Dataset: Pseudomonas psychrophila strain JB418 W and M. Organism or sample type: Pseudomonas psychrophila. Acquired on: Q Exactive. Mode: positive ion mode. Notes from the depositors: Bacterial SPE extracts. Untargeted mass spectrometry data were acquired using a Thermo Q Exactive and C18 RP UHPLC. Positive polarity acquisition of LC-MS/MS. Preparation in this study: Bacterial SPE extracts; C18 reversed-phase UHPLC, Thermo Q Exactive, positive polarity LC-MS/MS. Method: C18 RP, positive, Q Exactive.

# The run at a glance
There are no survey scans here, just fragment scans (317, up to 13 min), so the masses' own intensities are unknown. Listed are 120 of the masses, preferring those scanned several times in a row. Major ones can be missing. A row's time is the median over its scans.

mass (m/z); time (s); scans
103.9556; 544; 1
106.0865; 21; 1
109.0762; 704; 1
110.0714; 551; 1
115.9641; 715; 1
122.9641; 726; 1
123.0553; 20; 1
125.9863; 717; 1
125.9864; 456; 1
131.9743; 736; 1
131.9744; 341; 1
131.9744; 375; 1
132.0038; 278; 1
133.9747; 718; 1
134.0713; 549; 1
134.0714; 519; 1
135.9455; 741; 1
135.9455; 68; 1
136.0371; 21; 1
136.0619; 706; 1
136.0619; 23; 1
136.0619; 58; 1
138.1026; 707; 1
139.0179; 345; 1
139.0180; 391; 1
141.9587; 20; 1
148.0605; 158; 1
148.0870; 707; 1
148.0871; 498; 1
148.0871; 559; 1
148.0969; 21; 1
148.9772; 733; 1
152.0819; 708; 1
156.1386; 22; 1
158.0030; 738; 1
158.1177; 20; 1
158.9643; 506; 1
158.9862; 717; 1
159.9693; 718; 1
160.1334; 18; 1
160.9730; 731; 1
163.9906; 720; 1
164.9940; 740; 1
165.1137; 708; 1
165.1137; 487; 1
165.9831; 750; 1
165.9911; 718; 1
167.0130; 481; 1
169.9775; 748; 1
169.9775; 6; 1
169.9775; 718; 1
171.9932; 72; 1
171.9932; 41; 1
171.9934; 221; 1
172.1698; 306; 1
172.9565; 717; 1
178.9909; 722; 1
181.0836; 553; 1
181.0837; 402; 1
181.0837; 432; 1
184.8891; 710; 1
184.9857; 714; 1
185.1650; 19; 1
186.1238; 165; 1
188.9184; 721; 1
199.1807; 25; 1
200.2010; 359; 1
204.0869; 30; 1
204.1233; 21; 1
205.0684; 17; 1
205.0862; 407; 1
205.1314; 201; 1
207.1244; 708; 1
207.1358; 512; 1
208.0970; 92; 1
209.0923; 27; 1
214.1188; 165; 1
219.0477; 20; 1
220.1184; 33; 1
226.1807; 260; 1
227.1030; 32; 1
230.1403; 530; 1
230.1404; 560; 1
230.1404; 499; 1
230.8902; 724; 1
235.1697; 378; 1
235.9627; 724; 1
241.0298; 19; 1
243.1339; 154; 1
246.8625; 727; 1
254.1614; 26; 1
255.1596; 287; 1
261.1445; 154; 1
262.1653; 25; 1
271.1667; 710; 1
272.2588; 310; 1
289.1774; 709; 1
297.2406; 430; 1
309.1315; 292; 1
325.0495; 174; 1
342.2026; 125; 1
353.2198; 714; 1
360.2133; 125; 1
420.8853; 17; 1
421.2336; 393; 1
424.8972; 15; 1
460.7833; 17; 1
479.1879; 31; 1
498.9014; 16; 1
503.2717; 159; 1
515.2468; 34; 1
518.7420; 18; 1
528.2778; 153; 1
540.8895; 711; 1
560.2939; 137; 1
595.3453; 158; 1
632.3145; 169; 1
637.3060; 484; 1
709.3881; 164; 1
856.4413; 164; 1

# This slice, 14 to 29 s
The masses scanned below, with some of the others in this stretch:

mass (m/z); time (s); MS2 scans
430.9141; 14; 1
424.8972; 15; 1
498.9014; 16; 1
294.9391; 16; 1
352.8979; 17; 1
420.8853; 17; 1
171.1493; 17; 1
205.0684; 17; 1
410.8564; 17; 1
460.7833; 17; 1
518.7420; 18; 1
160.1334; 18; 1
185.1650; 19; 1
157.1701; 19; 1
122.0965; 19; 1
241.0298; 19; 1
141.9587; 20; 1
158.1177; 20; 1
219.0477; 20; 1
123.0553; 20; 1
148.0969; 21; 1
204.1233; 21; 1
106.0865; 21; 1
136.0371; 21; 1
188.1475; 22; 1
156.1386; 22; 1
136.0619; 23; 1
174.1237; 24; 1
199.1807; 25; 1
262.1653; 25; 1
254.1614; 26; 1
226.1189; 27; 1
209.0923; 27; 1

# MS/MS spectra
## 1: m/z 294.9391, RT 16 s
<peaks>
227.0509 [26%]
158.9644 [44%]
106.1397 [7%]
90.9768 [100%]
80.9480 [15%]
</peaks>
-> Reads as salt cluster ion.

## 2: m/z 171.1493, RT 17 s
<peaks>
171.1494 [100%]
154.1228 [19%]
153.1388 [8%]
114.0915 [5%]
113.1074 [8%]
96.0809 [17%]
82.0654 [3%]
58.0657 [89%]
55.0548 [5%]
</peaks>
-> C9H19N2O+; most likely C9H18N2O as [M+H]+. No structure assigned.
Peaks:
  55.0548: C4H7+
  58.0657: C3H8N+
  96.0809: C6H10N+ loss of C3H9NO
  113.1074: C6H13N2+ loss of C3H6O
  114.0915: C6H12NO+ loss of C3H7N
  153.1388: C9H17N2+ loss of H2O
  154.1228: C9H16NO+ loss of NH3
  171.1494: C9H19N2O+ precursor
Candidates for C9H18N2O [M+H]+, with the chance of each:
  CC1(C)CC(=NO)CC(C)(C)N1 0.38
  something else 0.62

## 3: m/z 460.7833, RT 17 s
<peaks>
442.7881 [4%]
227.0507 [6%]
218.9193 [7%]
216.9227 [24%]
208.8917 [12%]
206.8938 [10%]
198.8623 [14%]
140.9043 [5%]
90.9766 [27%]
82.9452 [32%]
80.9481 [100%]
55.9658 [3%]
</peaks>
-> Reads as inorganic or metal-containing ion.

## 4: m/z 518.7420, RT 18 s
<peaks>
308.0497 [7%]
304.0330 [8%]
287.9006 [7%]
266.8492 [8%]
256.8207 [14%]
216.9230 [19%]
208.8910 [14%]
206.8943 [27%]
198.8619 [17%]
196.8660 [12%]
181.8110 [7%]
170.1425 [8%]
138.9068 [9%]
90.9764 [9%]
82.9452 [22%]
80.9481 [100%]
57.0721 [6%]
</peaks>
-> Reads as inorganic or metal-containing ion.

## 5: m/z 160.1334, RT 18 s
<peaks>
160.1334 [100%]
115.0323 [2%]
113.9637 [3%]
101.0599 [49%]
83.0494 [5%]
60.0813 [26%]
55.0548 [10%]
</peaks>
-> Ion formula C8H18NO2+; adduct and structure open.
Peaks:
  55.0548: C4H7+
  60.0813: C3H10N+
  83.0494: C5H7O+
  101.0599: C5H9O2+ loss of C3H9N
  160.1334: C8H18NO2+ precursor

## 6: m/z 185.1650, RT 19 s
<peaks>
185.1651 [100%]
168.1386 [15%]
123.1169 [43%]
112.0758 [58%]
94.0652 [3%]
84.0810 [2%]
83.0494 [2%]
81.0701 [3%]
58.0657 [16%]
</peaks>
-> Ion formula C10H21N2O+; adduct and structure open.
Peaks:
  58.0657: C3H8N+
  81.0701: C6H9+
  94.0652: C6H8N+
  112.0758: C6H10NO+ loss of C4H11N
  123.1169: C9H15+ loss of CH6N2O
  168.1386: C10H18NO+ loss of NH3
  185.1651: C10H21N2O+ precursor

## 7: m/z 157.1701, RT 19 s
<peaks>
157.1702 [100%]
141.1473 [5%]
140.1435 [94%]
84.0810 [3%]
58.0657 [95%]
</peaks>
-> C9H20N2, seen as [M+H]+. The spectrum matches 4-Amino-2,2,6,6-tetramethylpyridine, CC1(C)CC(N)CC(C)(C)N1 (MSI level 2).
Peaks:
  58.0657: C3H8N+ loss of C6H13N
  84.0810: C5H10N+ tetrahydropyridinium (piperidine type)
  140.1435: C9H18N+ loss of NH3
  157.1702: C9H21N2+ precursor

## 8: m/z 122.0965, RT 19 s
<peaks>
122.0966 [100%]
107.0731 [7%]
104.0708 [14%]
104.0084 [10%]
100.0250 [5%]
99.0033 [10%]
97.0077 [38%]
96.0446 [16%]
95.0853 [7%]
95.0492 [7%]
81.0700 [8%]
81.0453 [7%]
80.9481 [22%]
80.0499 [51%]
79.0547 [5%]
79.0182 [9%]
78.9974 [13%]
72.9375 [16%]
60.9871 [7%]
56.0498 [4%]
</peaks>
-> Ion formula probably C8H12N+.

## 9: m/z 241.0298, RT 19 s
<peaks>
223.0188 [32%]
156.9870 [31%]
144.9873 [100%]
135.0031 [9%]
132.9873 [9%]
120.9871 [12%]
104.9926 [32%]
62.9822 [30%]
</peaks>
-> Mass differences fit H2O to 223.0188. Formula candidates: C7H14O5PS+ 0.14.

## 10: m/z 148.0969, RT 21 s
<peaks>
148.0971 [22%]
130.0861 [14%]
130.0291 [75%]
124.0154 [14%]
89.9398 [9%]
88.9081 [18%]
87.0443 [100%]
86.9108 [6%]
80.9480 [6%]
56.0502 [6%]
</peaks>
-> Ion formula C6H14NO3+; adduct and structure open.
Peaks:
  56.0502: C3H6N+ loss of C3H8O3
  87.0443: C4H7O2+ loss of C2H7NO
  130.0861: C6H12NO2+ loss of H2O
  148.0971: C6H14NO3+ precursor

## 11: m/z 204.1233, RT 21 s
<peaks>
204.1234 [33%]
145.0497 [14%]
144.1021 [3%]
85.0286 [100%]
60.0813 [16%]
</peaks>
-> Ion formula C9H18NO4+; adduct and structure open.
Peaks:
  60.0813: C3H10N+
  85.0286: C4H5O2+
  145.0497: C6H9O4+ loss of C3H9N
  204.1234: C9H18NO4+ precursor

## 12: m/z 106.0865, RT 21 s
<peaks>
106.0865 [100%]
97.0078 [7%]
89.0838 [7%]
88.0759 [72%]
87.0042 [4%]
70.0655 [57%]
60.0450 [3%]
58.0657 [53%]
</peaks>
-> Level 3: C4H11NO2 | [M+H]+ | Diethanolamine or isomer | C(O)CNCCO.
Peaks:
  60.0450: C2H6NO+ loss of C2H6O
  70.0655: C4H8N+ loss of 2 H2O
  88.0759: C4H10NO+ loss of H2O
  106.0865: C4H12NO2+ precursor

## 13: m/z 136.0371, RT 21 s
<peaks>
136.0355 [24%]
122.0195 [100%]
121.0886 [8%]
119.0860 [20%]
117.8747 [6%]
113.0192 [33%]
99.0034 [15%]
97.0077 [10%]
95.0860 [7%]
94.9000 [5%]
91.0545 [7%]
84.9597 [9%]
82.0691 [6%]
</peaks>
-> Ion formula C5H7NNaO2+; adduct and structure open. Another ion of the same compound would help confirm this.

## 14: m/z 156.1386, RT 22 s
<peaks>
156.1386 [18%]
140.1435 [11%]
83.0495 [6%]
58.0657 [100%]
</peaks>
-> Ion formula C9H18NO+; adduct and structure open.
Peaks:
  58.0657: C3H8N+ loss of C6H10O
  83.0495: C5H7O+ loss of C4H11N
  156.1386: C9H18NO+ precursor

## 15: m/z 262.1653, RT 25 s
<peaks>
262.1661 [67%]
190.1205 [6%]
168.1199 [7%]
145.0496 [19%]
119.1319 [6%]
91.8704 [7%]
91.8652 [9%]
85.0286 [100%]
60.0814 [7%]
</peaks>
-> Lipid: CAR 5:0;O (C12H23NO5, [M+H]+).
Peaks:
  60.0814: C3H10N+
  85.0286: C4H5O2+
  145.0496: C6H9O4+
  262.1661: C12H24NO5+ precursor

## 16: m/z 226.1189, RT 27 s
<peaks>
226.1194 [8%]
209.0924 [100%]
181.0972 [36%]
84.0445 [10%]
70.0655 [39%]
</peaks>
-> C10H16N3O3+; most likely C10H15N3O3 as [M+H]+. No structure assigned.
Peaks:
  70.0655: C4H8N+
  84.0445: C4H6NO+
  181.0972: C9H13N2O2+ loss of CH3NO
  209.0924: C10H13N2O3+ loss of NH3
  226.1194: C10H16N3O3+ precursor
Candidates for C10H15N3O3 [M+H]+, with the chance of each:
  NC(=O)CCC1NC(=O)C2CCCN2C1=O (in silico) 0.20
  NC(=O)C1CCC(=O)N2CCCC2C(=O)N1 0.04
  NC(=O)C1CCCN1C(=O)C1CCC(=O)N1 0.03
  something else 0.73

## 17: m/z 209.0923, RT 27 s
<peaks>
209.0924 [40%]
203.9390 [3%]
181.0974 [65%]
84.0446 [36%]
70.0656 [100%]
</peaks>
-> Comes out with scan 16, and the two masses fit one molecule, C10H15N3O3, as [M+H]+ there and [M+H-NH3]+ here. That would make the ion C10H13N2O3+.
Peaks:
  70.0656: C4H8N+
  84.0446: C4H6NO+
  181.0974: C9H13N2O2+ loss of CO
  209.0924: C10H13N2O3+ precursor

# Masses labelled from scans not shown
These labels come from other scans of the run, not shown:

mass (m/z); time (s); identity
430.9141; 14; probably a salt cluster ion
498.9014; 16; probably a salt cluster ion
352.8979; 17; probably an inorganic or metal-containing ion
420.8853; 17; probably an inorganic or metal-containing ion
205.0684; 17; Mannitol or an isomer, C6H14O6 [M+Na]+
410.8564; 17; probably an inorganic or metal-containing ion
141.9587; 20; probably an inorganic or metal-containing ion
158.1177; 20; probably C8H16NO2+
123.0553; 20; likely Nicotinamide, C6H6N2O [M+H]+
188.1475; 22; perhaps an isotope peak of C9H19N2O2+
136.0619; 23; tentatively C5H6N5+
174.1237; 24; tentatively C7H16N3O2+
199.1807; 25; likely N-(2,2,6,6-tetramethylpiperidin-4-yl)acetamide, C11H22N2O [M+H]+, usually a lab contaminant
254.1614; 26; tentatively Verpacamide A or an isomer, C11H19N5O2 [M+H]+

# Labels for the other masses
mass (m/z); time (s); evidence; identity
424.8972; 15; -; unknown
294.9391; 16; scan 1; probably a salt cluster ion
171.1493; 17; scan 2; probably C9H18N2O [M+H]+
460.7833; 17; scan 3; probably an inorganic or metal-containing ion
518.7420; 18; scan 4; probably an inorganic or metal-containing ion
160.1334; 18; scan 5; C8H18NO2+
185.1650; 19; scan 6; C10H21N2O+
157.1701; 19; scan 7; putatively 4-Amino-2,2,6,6-tetramethylpyridine, C9H20N2 [M+H]+, usually a lab contaminant
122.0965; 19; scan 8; tentatively C8H12N+
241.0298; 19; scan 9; unknown
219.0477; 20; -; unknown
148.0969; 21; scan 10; C6H14NO3+
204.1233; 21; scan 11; C9H18NO4+
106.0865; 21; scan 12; tentatively Diethanolamine or an isomer, C4H11NO2 [M+H]+, usually a lab contaminant
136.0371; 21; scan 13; probably C5H7NNaO2+
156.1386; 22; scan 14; C9H18NO+
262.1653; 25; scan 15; CAR 5:0;O, C12H23NO5 [M+H]+
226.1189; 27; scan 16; probably C10H15N3O3 [M+H]+
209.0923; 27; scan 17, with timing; probably [M+H-NH3]+ of the molecule that gives 226.1189 (C10H15N3O3)

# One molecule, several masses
- At 27 s, 2 masses probably come from one molecule, C10H15N3O3: 226.1189 [M+H]+ and 209.0923 [M+H-NH3]+.